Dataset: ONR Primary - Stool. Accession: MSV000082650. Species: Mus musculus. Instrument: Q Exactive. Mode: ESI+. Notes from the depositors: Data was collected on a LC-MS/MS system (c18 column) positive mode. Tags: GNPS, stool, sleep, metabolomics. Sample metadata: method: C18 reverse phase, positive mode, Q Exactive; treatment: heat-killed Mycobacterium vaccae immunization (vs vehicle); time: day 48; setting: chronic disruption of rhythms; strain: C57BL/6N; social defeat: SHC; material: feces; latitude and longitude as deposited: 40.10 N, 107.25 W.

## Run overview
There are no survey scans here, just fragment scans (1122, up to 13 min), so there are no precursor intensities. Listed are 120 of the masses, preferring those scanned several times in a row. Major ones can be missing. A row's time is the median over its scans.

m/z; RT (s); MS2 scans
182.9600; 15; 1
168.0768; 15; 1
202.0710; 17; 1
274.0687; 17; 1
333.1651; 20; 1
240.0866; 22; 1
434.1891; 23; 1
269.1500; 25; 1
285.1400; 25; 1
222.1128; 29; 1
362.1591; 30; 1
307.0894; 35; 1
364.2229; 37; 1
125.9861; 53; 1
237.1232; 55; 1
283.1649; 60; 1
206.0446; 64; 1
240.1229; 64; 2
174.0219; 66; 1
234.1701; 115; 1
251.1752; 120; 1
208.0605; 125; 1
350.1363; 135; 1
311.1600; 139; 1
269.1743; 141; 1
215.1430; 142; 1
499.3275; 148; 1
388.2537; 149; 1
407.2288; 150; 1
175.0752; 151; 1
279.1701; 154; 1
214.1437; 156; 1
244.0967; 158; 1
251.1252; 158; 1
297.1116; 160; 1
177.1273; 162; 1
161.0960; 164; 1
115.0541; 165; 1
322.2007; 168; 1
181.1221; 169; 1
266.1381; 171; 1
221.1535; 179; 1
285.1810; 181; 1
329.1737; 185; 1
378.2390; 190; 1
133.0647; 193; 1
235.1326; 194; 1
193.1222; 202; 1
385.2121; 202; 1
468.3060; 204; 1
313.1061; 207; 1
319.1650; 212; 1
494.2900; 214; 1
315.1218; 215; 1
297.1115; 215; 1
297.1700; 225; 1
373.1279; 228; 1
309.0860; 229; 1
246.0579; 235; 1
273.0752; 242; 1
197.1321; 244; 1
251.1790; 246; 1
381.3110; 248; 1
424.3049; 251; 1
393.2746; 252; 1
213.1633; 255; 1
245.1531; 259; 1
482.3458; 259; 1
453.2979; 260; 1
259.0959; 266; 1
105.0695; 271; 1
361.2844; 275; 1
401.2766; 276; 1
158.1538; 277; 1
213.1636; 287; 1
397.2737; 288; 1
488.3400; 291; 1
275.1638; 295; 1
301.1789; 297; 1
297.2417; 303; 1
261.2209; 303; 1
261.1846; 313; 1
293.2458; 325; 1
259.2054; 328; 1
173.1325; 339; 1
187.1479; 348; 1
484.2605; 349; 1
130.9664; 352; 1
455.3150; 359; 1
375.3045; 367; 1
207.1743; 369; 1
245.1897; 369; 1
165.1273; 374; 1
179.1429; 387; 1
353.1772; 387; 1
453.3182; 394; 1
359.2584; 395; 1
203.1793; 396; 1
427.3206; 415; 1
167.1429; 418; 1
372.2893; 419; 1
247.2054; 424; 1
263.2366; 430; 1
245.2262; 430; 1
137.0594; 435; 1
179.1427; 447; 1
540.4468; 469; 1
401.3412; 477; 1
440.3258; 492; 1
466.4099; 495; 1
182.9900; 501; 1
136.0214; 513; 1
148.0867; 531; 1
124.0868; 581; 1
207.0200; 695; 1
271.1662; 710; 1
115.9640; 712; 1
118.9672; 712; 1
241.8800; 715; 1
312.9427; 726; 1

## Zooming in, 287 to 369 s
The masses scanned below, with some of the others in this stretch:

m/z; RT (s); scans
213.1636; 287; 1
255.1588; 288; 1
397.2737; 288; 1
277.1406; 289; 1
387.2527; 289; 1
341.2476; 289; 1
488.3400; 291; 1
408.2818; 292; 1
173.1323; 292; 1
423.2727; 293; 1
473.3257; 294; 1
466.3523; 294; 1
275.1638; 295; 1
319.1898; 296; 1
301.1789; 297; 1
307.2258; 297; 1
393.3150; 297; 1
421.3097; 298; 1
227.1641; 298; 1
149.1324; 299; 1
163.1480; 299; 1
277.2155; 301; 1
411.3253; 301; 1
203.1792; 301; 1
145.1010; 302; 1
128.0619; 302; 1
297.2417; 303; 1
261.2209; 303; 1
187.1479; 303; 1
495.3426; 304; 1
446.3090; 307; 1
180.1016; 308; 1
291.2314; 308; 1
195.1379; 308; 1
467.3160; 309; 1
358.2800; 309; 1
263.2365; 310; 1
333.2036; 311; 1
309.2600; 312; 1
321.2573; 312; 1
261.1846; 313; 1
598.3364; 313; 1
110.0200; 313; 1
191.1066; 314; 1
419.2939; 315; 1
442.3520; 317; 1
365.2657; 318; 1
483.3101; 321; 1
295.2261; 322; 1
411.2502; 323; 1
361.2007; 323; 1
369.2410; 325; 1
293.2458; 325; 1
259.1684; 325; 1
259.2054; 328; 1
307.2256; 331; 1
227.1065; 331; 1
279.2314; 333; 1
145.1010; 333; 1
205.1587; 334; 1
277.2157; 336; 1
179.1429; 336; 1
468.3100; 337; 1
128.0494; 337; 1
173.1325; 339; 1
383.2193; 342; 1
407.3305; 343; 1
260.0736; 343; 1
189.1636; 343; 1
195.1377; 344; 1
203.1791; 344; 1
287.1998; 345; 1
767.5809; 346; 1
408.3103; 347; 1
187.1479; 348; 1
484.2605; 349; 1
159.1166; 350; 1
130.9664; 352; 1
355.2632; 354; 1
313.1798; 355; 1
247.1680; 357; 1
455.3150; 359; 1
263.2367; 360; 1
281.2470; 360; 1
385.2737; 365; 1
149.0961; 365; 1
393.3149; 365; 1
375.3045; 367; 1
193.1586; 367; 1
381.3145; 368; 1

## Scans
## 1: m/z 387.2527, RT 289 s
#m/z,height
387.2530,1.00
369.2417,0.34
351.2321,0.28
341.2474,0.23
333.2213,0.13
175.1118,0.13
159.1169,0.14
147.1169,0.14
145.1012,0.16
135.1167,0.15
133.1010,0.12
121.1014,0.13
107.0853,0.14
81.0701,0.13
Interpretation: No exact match. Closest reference: Muricholic acid, CC(CCC(=O)O)C1CCC2C3C(O)C(O)C4CC(O)CCC4(C)C3CCC12C ([M+H-2H2O]+ 373.2737), shifted by +13.9793 (+O -H2). That gives C24H35O4+. Treat the relationship as a lead only.
Peak formulas, by exact mass: 81.0701 C6H9+; 107.0853 C8H11+; 121.1014 C9H13+; 133.1010 C10H13+; 135.1167 C10H15+; 145.1012 C11H13+; 147.1169 C11H15+; 159.1169 C12H15+; 175.1118 C12H15O+; 333.2213 C24H29O+ loss of 3 H2O; 351.2321 C24H31O2+ loss of 2 H2O; 369.2417 C24H33O3+ loss of H2O; 387.2530 precursor

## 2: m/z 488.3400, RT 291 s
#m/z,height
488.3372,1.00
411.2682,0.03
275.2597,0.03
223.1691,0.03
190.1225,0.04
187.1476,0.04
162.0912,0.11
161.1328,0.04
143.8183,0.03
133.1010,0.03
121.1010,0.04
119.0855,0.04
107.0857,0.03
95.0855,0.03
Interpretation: Tentative formulas, best first: C26H50NO5S+, score 0.76. If right, neutral C26H49NO5S, [M+H]+. If C26H50NO5S+: assigned ions: 223.1691 C14H23O2+, 190.1225 C12H16NO+, 187.1476 C14H19+, 162.0912 C10H12NO+, 161.1328 C12H17+, 133.1010 C10H13+, 121.1010 C9H13+, 119.0855 C9H11+, 107.0857 C8H11+, 95.0855 C7H11+.

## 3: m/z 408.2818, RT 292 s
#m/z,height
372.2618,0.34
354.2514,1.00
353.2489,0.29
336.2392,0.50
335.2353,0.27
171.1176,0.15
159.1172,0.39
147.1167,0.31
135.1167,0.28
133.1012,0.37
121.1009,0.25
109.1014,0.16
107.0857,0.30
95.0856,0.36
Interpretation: Likely formula C24H38O5 ([M+H]+, ion C24H39O5+). What was isolated is the M+1 isotope of that ion. Estimated probability 0.79.

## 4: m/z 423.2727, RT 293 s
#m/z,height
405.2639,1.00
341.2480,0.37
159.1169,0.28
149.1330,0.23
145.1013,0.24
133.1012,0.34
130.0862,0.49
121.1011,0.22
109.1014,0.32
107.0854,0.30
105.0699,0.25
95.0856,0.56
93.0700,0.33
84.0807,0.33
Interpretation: Fragments with one fitting formula: 159.1169 C12H15+, 149.1330 C11H17+, 145.1013 C11H13+, 133.1012 C10H13+, 130.0862 C6H12NO2+, 121.1011 C9H13+, 109.1014 C8H13+, 107.0854 C8H11+, 105.0699 C8H9+, 95.0856 C7H11+, 93.0700 C7H9+, 84.0807 C5H10N+. Possible markers: 84.0807 (lysine or pipecolate immonium).

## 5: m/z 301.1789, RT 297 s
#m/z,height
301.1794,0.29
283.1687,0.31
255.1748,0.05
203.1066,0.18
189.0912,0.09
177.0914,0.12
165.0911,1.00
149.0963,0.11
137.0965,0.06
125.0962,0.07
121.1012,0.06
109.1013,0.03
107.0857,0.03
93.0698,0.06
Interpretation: The ion is C19H25O3+. Estimated probability 0.96.
Peak formulas, by exact mass: 93.0698 C7H9+; 121.1012 C9H13+ loss of C10H12O3; 125.0962 C8H13O+ loss of C11H12O2; 137.0965 C9H13O+ loss of C10H12O2; 149.0963 C10H13O+ loss of C9H12O2; 165.0911 C10H13O2+ loss of C9H12O; 177.0914 C11H13O2+ loss of C8H12O; 189.0912 C12H13O2+ loss of C7H12O; 203.1066 C13H15O2+ loss of C6H10O; 255.1748 C18H23O+ loss of CH2O2; 283.1687 C19H23O2+ loss of H2O; 301.1794 precursor

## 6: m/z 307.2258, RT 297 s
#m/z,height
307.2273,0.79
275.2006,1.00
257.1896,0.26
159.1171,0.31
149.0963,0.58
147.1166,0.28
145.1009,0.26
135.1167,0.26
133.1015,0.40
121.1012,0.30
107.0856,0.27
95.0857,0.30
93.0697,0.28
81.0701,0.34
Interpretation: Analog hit: FA 18:2;O3 | [M+H-2H2O]+ | delta +14.0157 | +CH2. That gives C19H31O3+. Suggests one more CH2 (methylated form or homolog). The formula is firmer than the structure.
Peak formulas, by exact mass: 81.0701 C6H9+; 93.0697 C7H9+; 95.0857 C7H11+; 107.0856 C8H11+; 121.1012 C9H13+ loss of C10H18O3; 133.1015 C10H13+ loss of C9H18O3; 135.1167 C10H15+ loss of C9H16O3; 145.1009 C11H13+ loss of C8H18O3; 147.1166 C11H15+ loss of C8H16O3; 149.0963 C10H13O+ loss of C9H18O2; 159.1171 C12H15+ loss of C7H16O3; 257.1896 C18H25O+; 275.2006 C18H27O2+ loss of CH4O; 307.2273 precursor

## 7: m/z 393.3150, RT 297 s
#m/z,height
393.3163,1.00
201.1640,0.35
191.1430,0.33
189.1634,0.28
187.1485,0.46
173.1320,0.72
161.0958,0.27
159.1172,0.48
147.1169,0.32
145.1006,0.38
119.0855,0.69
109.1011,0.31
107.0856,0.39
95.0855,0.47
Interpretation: The ion is C28H41O+. Estimated probability 0.99.
Peak formulas, by exact mass: 95.0855 C7H11+; 107.0856 C8H11+; 109.1011 C8H13+; 119.0855 C9H11+; 145.1006 C11H13+; 147.1169 C11H15+; 159.1172 C12H15+; 161.0958 C11H13O+; 173.1320 C13H17+; 187.1485 C14H19+; 189.1634 C14H21+; 191.1430 C13H19O+; 201.1640 C15H21+ loss of C13H20O; 393.3163 precursor

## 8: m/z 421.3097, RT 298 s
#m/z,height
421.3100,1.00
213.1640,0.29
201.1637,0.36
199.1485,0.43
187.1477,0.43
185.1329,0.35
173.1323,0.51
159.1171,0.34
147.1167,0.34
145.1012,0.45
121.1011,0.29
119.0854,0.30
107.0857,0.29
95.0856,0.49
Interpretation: The ion is C29H41O2+. Estimated probability 0.99.
Peak formulas, by exact mass: 95.0856 C7H11+; 107.0857 C8H11+; 119.0854 C9H11+; 121.1011 C9H13+; 145.1012 C11H13+; 147.1167 C11H15+; 159.1171 C12H15+; 173.1323 C13H17+; 185.1329 C14H17+; 187.1477 C14H19+; 199.1485 C15H19+; 201.1637 C15H21+; 213.1640 C16H21+; 421.3100 precursor

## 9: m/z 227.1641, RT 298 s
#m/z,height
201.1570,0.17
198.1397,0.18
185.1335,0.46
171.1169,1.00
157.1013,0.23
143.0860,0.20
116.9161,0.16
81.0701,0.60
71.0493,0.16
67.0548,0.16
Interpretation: The ion is C13H23O3+.

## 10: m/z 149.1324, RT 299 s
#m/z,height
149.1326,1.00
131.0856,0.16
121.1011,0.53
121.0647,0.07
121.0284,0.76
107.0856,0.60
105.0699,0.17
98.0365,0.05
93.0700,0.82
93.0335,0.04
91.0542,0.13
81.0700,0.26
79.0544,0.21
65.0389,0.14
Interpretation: The ion is C11H17+. Estimated probability 1.00.
Peak formulas, by exact mass: 65.0389 C5H5+ loss of C6H12; 79.0544 C6H7+ loss of C5H10; 81.0700 C6H9+ loss of C5H8; 91.0542 C7H7+ loss of C4H10; 93.0700 C7H9+ loss of C4H8; 105.0699 C8H9+ loss of C3H8; 107.0856 C8H11+ loss of C3H6; 121.1011 C9H13+ loss of C2H4; 149.1326 precursor

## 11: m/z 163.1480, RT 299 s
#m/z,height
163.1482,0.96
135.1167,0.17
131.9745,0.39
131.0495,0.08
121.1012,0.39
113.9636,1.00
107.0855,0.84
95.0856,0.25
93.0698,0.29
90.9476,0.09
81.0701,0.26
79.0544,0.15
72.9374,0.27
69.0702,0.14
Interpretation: The ion is C12H19+. Estimated probability 0.99.
Peak formulas, by exact mass: 69.0702 C5H9+ loss of C7H10; 79.0544 C6H7+ loss of C6H12; 81.0701 C6H9+ loss of C6H10; 93.0698 C7H9+ loss of C5H10; 95.0856 C7H11+ loss of C5H8; 107.0855 C8H11+ loss of C4H8; 121.1012 C9H13+ loss of C3H6; 135.1167 C10H15+ loss of C2H4; 163.1482 precursor

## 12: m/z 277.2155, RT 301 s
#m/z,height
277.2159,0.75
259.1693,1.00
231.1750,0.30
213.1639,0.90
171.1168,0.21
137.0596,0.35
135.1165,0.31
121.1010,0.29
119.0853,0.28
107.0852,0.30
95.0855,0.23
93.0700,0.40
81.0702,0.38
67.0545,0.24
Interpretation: The ion is C18H29O2+. Estimated probability 1.00.
Peak formulas, by exact mass: 67.0545 C5H7+; 81.0702 C6H9+ loss of C12H20O2; 93.0700 C7H9+ loss of C11H20O2; 95.0855 C7H11+ loss of C11H18O2; 107.0852 C8H11+ loss of C10H18O2; 119.0853 C9H11+ loss of C9H18O2; 121.1010 C9H13+ loss of C9H16O2; 135.1165 C10H15+ loss of C8H14O2; 137.0596 C8H9O2+ loss of C10H20; 213.1639 C16H21+; 231.1750 C16H23O+ loss of C2H6O; 277.2159 precursor

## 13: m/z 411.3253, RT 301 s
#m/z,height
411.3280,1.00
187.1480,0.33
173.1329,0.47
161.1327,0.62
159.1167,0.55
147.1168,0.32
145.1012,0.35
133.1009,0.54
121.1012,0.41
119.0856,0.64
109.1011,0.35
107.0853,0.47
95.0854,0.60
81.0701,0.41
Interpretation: The ion is C28H43O2+. Estimated probability 0.96.
Peak formulas, by exact mass: 81.0701 C6H9+; 95.0854 C7H11+; 107.0853 C8H11+; 109.1011 C8H13+; 119.0856 C9H11+; 121.1012 C9H13+; 133.1009 C10H13+; 145.1012 C11H13+; 147.1168 C11H15+; 159.1167 C12H15+; 161.1327 C12H17+; 173.1329 C13H17+; 187.1480 C14H19+; 411.3280 precursor

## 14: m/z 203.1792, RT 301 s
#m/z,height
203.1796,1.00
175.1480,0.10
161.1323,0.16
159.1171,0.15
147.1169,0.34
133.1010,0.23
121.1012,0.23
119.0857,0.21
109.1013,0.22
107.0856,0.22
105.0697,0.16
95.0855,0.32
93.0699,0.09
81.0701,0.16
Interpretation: The ion is C15H23+. Estimated probability 1.00.
Peak formulas, by exact mass: 81.0701 C6H9+ loss of C9H14; 93.0699 C7H9+ loss of C8H14; 95.0855 C7H11+ loss of C8H12; 105.0697 C8H9+ loss of C7H14; 107.0856 C8H11+ loss of C7H12; 109.1013 C8H13+ loss of C7H10; 119.0857 C9H11+ loss of C6H12; 121.1012 C9H13+ loss of C6H10; 133.1010 C10H13+ loss of C5H10; 147.1169 C11H15+ loss of C4H8; 159.1171 C12H15+ loss of C3H8; 161.1323 C12H17+ loss of C3H6; 175.1480 C13H19+ loss of C2H4; 203.1796 precursor

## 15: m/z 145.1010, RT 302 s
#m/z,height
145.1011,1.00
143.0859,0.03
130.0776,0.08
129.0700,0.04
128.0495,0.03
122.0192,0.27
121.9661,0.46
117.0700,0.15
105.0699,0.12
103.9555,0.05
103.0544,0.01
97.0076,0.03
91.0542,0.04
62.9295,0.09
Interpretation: The ion is C11H13+. A better scan would help confirm this.

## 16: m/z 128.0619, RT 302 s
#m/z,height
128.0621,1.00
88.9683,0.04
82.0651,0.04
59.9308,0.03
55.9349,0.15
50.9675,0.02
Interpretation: Reads as inorganic or metal-containing ion. A better scan would help confirm this. Estimated probability 0.78.

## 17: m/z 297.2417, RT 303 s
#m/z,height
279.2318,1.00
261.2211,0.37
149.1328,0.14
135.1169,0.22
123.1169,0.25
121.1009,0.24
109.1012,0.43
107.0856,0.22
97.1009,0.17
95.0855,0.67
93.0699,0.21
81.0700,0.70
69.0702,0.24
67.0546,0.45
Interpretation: The ion is C18H33O3+. Estimated probability 1.00.
Peak formulas, by exact mass: 67.0546 C5H7+; 69.0702 C5H9+; 81.0700 C6H9+; 93.0699 C7H9+; 95.0855 C7H11+; 97.1009 C7H13+; 107.0856 C8H11+ loss of C10H22O3; 109.1012 C8H13+ loss of C10H20O3; 121.1009 C9H13+ loss of C9H20O3; 123.1169 C9H15+ loss of C9H18O3; 135.1169 C10H15+ loss of C8H18O3; 149.1328 C11H17+ loss of C7H16O3; 261.2211 C18H29O+ loss of 2 H2O; 279.2318 C18H31O2+ loss of H2O

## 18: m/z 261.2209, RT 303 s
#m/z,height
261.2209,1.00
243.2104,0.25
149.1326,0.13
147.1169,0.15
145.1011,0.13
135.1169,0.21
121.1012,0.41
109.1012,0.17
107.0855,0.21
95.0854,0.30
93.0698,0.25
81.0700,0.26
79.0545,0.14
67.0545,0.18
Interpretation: The ion is C18H29O+. Estimated probability 1.00.
Peak formulas, by exact mass: 67.0545 C5H7+ loss of C13H22O; 79.0545 C6H7+ loss of C12H22O; 81.0700 C6H9+ loss of C12H20O; 93.0698 C7H9+ loss of C11H20O; 95.0854 C7H11+ loss of C11H18O; 107.0855 C8H11+ loss of C10H18O; 109.1012 C8H13+ loss of C10H16O; 121.1012 C9H13+ loss of C9H16O; 135.1169 C10H15+ loss of C8H14O; 145.1011 C11H13+ loss of C7H16O; 147.1169 C11H15+ loss of C7H14O; 149.1326 C11H17+ loss of C7H12O; 243.2104 C18H27+ loss of H2O; 261.2209 precursor

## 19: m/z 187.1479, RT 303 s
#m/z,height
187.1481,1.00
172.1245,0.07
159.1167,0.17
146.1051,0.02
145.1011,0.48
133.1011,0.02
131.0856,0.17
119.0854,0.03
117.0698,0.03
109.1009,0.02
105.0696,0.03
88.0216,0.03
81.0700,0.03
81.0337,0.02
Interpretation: The ion is C14H19+. Estimated probability 1.00.
Peak formulas, by exact mass: 81.0700 C6H9+ loss of C8H10; 105.0696 C8H9+ loss of C6H10; 117.0698 C9H9+ loss of C5H10; 119.0854 C9H11+ loss of C5H8; 131.0856 C10H11+ loss of C4H8; 133.1011 C10H13+ loss of C4H6; 145.1011 C11H13+ loss of C3H6; 159.1167 C12H15+ loss of C2H4; 172.1245 C13H16+•; 187.1481 precursor

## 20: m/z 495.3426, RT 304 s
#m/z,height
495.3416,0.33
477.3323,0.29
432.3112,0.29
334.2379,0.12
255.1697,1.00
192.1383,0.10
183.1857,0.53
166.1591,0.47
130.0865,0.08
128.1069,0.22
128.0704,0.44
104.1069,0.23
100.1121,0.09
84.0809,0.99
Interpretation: The ion is C27H47N2O6+. Estimated probability 0.93. Likely class: Carboxylic acids and derivatives.
Peak formulas, by exact mass: 84.0809 C5H10N+; 100.1121 C6H14N+; 104.1069 C5H14NO+; 128.0704 C6H10NO2+; 128.1069 C7H14NO+; 130.0865 C6H12NO2+; 166.1591 C11H20N+; 183.1857 C11H23N2+; 192.1383 C12H18NO+; 255.1697 C13H23N2O3+; 334.2379 C20H32NO3+ loss of C7H15NO3; 432.3112 C26H42NO4+ loss of CH5NO2; 477.3323 C27H45N2O5+ loss of H2O; 495.3416 precursor

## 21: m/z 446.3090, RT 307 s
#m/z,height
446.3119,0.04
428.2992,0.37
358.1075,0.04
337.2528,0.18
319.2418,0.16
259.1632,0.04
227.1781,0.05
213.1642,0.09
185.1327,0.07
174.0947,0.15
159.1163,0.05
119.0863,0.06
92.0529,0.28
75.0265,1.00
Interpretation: Best ion formula, uncertain: C27H44NO2S+. Estimated probability 0.51.
Ranked candidates for C27H45NO3S [M+H-H2O]+: CSCCNC(=O)CCC(C)C1CCC2C3C(=O)CC4CC(O)CCC4(C)C3CCC12C (in silico): 14%; other: 86%
Peak formulas, by exact mass: 75.0265 C3H7S+; 92.0529 C3H10NS+; 119.0863 C9H11+; 159.1163 C12H15+; 174.0947 C8H16NOS+; 185.1327 C14H17+; 213.1642 C16H21+; 319.2418 C24H31+; 337.2528 C24H33O+; 428.2992 C27H42NOS+ loss of H2O; 446.3119 precursor

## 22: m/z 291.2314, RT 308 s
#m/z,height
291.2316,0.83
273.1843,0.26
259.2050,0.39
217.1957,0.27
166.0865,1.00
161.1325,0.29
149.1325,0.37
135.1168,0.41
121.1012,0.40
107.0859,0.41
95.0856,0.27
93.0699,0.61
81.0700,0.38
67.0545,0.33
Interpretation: The ion is C19H31O2+. Estimated probability 1.00. Likely class: Fatty Acyls.
Peak formulas, by exact mass: 67.0545 C5H7+; 81.0700 C6H9+; 93.0699 C7H9+ loss of C12H22O2; 95.0856 C7H11+ loss of C12H20O2; 107.0859 C8H11+ loss of C11H20O2; 121.1012 C9H13+ loss of C10H18O2; 135.1168 C10H15+ loss of C9H16O2; 149.1325 C11H17+ loss of C8H14O2; 161.1325 C12H17+ loss of C7H14O2; 217.1957 C16H25+ loss of C3H6O2; 259.2050 C18H27O+ loss of CH4O; 291.2316 precursor

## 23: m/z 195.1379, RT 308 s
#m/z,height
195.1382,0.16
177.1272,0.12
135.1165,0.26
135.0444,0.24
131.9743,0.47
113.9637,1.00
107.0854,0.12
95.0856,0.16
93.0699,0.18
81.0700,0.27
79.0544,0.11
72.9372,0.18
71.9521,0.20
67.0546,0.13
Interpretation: Likely formula C12H18O2 ([M+H]+, ion C12H19O2+).

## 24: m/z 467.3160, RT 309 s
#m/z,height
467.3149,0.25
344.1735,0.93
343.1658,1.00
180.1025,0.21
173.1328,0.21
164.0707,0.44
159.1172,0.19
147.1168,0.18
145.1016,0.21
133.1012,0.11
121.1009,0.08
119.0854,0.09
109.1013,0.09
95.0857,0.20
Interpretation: Best ion formula, uncertain: C30H43O4+. Much of the strong signal is not assigned to this ion.

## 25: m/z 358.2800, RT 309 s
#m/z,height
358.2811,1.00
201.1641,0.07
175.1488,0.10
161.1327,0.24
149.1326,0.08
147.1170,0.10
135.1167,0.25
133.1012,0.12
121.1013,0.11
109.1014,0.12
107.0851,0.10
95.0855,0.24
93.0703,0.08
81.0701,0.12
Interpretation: Fragments with one fitting formula: 149.1326 C11H17+, 147.1170 C11H15+, 135.1167 C10H15+, 133.1012 C10H13+, 121.1013 C9H13+, 109.1014 C8H13+, 107.0851 C8H11+, 95.0855 C7H11+, 93.0703 C7H9+, 81.0701 C6H9+.

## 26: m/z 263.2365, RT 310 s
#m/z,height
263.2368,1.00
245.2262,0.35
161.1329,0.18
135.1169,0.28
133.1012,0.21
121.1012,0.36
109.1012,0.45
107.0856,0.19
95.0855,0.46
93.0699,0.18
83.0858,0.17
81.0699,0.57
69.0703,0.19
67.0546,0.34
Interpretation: The ion is C18H31O+. Estimated probability 1.00. Likely class: Fatty Acyls.
Peak formulas, by exact mass: 67.0546 C5H7+ loss of C13H24O; 69.0703 C5H9+ loss of C13H22O; 81.0699 C6H9+ loss of C12H22O; 83.0858 C6H11+ loss of C12H20O; 93.0699 C7H9+ loss of C11H22O; 95.0855 C7H11+ loss of C11H20O; 107.0856 C8H11+ loss of C10H20O; 109.1012 C8H13+ loss of C10H18O; 121.1012 C9H13+ loss of C9H18O; 133.1012 C10H13+ loss of C8H18O; 135.1169 C10H15+ loss of C8H16O; 161.1329 C12H17+ loss of C6H14O; 245.2262 C18H29+ loss of H2O; 263.2368 precursor

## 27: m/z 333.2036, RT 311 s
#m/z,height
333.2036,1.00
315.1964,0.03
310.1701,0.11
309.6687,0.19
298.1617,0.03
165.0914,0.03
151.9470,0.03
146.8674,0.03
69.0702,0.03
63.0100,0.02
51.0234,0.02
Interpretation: Best ion formula, uncertain: C18H30NaO4+. A better scan would help confirm this.

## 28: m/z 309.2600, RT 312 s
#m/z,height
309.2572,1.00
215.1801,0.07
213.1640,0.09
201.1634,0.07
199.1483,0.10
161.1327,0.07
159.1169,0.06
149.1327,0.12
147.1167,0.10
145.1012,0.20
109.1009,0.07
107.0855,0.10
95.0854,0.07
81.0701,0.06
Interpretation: Best ion formula, uncertain: C23H33+. Estimated probability 0.71.
Peak formulas, by exact mass: 81.0701 C6H9+; 95.0854 C7H11+; 107.0855 C8H11+; 109.1009 C8H13+; 145.1012 C11H13+ loss of C12H20; 147.1167 C11H15+ loss of C12H18; 149.1327 C11H17+ loss of C12H16; 159.1169 C12H15+ loss of C11H18; 161.1327 C12H17+ loss of C11H16; 199.1483 C15H19+ loss of C8H14; 201.1634 C15H21+ loss of C8H12; 213.1640 C16H21+ loss of C7H12; 215.1801 C16H23+ loss of C7H10; 309.2572 precursor

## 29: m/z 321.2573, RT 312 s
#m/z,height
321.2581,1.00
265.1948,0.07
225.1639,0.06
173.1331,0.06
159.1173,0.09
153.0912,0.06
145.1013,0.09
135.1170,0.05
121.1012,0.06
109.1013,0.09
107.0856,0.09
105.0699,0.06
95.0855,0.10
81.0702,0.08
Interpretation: Best ion formula, uncertain: C24H33+. A better scan would help confirm this. Estimated probability 0.84.
Ranked candidates for C24H36O2 [M+H-2H2O]+: CC12CCC(O)CC1=CC(O)C1C2CCC2(C)C(C3=CCCC3)CCC12: 26%; CC#CC(C)(O)C1CCC2C3CC=C4CC(O)CCC4(C)C3CCC21C: 5%; CC12CCC(C3=CCCC3)CC1=CC(O)C1C2CCC2(C)C(O)CCC12: 5%; C=CCC1(O)CC2C3CC=C4CC(O)CCC4(C)C3CCC2(C)C1=CC: 3%; other: 61%
Peak formulas, by exact mass: 81.0702 C6H9+; 95.0855 C7H11+; 105.0699 C8H9+; 107.0856 C8H11+; 109.1013 C8H13+; 121.1012 C9H13+; 135.1170 C10H15+ loss of C14H18; 145.1013 C11H13+ loss of C13H20; 159.1173 C12H15+ loss of C12H18; 173.1331 C13H17+ loss of C11H16; 225.1639 C17H21+ loss of C7H12; 265.1948 C20H25+ loss of C4H8; 321.2581 precursor

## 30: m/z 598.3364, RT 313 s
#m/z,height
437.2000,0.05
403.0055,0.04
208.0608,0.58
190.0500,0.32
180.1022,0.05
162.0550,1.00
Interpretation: Tentative formulas, best first: C34H48NO8+, score 0.75; C27H53NO11P+, score 0.09. If C34H48NO8+: assigned ions: 208.0608 C10H10NO4+, 190.0500 C10H8NO3+, 180.1022 C10H14NO2+, 162.0550 C9H8NO2+.

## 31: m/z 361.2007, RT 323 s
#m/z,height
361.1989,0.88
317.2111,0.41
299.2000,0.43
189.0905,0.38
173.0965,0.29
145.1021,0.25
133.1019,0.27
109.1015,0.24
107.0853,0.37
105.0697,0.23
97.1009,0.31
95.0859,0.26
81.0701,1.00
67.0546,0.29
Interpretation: The ion is C21H29O5+. Estimated probability 0.96.
Peak formulas, by exact mass: 67.0546 C5H7+; 81.0701 C6H9+; 95.0859 C7H11+; 97.1009 C7H13+; 105.0697 C8H9+; 107.0853 C8H11+; 109.1015 C8H13+; 133.1019 C10H13+; 145.1021 C11H13+; 173.0965 C12H13O+ loss of C9H16O4; 189.0905 C12H13O2+ loss of C9H16O3; 299.2000 C20H27O2+ loss of CH2O3; 317.2111 C20H29O3+ loss of CO2; 361.1989 precursor

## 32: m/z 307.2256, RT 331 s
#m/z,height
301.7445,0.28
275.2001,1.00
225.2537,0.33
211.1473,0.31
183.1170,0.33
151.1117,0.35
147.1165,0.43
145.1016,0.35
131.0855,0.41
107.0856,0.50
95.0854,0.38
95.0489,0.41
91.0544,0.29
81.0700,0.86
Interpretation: Best ion formula, uncertain: C19H31O3+. Estimated probability 0.70.
Ranked candidates for C19H30O3 [M+H]+: CCC=CCC1C(=O)C=CC1CCCCCCCC(=O)OC: 15%; other: 85%
Peak formulas, by exact mass: 81.0700 C6H9+; 91.0544 C7H7+; 95.0489 C6H7O+; 95.0854 C7H11+; 107.0856 C8H11+; 131.0855 C10H11+ loss of C9H20O3; 145.1016 C11H13+ loss of C8H18O3; 147.1165 C11H15+ loss of C8H16O3; 151.1117 C10H15O+ loss of C9H16O2; 211.1473 C16H19+; 275.2001 C18H27O2+ loss of CH4O

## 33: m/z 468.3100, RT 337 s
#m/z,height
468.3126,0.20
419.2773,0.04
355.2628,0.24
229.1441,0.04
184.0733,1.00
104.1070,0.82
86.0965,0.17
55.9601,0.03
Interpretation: The ion is C22H47NO7P+. Estimated probability 1.00. Likely class: Glycerophospholipids.
Peak formulas, by exact mass: 86.0965 C5H12N+; 104.1070 C5H14NO+; 184.0733 C5H15NO4P+; 468.3126 precursor

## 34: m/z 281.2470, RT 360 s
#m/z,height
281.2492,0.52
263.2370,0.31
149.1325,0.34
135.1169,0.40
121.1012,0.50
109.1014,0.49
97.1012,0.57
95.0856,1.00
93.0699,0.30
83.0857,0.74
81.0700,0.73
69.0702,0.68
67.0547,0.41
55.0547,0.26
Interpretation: Tentative: FA 18:2 (C18H32O2, [M+H]+).
Peak formulas, by exact mass: 67.0547 C5H7+; 69.0702 C5H9+; 81.0700 C6H9+; 83.0857 C6H11+ loss of C12H22O2; 93.0699 C7H9+ loss of C11H24O2; 95.0856 C7H11+ loss of C11H22O2; 97.1012 C7H13+ loss of C11H20O2; 109.1014 C8H13+ loss of C10H20O2; 121.1012 C9H13+ loss of C9H20O2; 135.1169 C10H15+ loss of C8H18O2; 149.1325 C11H17+ loss of C7H16O2; 263.2370 C18H31O+ loss of H2O; 281.2492 precursor

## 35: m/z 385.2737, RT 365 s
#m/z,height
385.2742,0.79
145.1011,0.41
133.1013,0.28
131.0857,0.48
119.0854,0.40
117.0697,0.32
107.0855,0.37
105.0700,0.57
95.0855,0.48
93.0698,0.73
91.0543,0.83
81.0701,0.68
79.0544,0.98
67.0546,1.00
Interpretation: The ion is C25H37O3+. Estimated probability 0.99.
Peak formulas, by exact mass: 67.0546 C5H7+; 79.0544 C6H7+; 81.0701 C6H9+; 91.0543 C7H7+; 93.0698 C7H9+; 95.0855 C7H11+; 105.0700 C8H9+; 107.0855 C8H11+; 117.0697 C9H9+; 119.0854 C9H11+; 131.0857 C10H11+; 133.1013 C10H13+; 145.1011 C11H13+; 385.2742 precursor

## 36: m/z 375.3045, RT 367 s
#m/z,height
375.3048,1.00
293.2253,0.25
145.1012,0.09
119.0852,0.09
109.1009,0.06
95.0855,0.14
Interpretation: The ion is C28H39+. Estimated probability 0.94.
Peak formulas, by exact mass: 95.0855 C7H11+; 109.1009 C8H13+; 119.0852 C9H11+; 145.1012 C11H13+; 293.2253 C22H29+ loss of C6H10; 375.3048 precursor

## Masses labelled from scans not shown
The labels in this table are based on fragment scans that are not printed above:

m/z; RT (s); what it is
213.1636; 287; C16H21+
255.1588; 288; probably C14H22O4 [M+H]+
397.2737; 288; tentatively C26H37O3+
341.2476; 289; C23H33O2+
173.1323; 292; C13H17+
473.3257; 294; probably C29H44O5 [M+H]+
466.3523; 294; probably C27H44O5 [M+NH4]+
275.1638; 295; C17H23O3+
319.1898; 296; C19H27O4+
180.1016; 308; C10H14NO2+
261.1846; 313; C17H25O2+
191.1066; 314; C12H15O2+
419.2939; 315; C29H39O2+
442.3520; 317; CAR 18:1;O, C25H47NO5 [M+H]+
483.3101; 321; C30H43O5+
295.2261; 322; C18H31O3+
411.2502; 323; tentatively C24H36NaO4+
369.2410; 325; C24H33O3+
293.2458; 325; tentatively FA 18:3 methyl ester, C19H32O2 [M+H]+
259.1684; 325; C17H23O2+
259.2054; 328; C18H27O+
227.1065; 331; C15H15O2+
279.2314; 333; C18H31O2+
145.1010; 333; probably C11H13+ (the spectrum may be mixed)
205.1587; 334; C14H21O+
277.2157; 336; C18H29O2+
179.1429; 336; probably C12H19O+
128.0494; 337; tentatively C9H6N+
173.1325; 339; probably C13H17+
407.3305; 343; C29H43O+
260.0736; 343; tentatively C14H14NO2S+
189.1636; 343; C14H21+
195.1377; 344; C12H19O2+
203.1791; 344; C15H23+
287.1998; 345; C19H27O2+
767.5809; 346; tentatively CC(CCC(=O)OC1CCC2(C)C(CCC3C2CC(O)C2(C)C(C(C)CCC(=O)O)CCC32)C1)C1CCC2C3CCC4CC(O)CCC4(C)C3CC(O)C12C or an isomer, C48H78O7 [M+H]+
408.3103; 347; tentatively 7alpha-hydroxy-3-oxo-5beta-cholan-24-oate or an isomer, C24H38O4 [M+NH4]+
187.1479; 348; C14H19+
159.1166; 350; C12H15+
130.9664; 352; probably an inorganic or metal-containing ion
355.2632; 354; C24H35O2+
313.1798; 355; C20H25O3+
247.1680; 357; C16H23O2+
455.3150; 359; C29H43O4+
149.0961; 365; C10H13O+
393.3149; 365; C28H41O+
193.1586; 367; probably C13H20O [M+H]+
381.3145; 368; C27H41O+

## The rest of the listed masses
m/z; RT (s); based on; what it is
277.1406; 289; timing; probably [M+Na]+ of the molecule that gives 255.1588 (C14H22O4)
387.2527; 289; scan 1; C24H35O4+
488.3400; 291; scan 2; unassigned
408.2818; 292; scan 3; perhaps an isotope peak of C24H39O5+
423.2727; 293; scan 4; unassigned
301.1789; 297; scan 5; C19H25O3+
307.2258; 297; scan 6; C19H31O3+
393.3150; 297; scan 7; C28H41O+
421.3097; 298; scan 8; C29H41O2+
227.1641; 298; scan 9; probably C13H23O3+
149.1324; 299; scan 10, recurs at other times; C11H17+ (perhaps background, or a peak's tail)
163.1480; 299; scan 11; C12H19+
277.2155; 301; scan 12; C18H29O2+
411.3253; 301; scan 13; C28H43O2+
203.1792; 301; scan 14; C15H23+
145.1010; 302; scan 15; probably C11H13+
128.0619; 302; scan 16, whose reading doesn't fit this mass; unassigned
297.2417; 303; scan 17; C18H33O3+
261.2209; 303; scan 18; C18H29O+
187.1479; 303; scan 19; C14H19+
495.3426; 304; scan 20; C27H47N2O6+
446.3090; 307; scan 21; tentatively C27H44NO2S+
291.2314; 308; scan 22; C19H31O2+
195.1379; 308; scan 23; probably C12H18O2 [M+H]+
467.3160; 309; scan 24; tentatively C30H43O4+ (the spectrum may be mixed)
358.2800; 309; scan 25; unassigned
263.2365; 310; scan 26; C18H31O+
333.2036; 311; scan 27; tentatively C18H30NaO4+
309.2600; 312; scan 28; tentatively C23H33+
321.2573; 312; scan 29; tentatively C24H33+
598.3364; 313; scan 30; unassigned
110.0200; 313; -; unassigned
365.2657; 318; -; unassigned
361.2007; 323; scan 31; C21H29O5+
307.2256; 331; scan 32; tentatively C19H31O3+
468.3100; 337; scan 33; C22H47NO7P+
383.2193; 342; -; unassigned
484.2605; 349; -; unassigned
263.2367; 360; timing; probably [M+H-H2O]+ of the molecule that gives 281.2470 (tentatively FA 18:2 or an isomer)
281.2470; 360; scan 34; tentatively FA 18:2 or an isomer, C18H32O2 [M+H]+
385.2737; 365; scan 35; C25H37O3+
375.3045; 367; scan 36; C28H39+

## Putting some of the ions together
- At 288 s, 2 masses probably come from one molecule, C14H22O4: 255.1588 [M+H]+ and 277.1406 [M+Na]+.
- At 360 s, 2 masses probably come from one molecule, tentatively FA 18:2 or an isomer (C18H32O2): 281.2470 [M+H]+ and 263.2367 [M+H-H2O]+.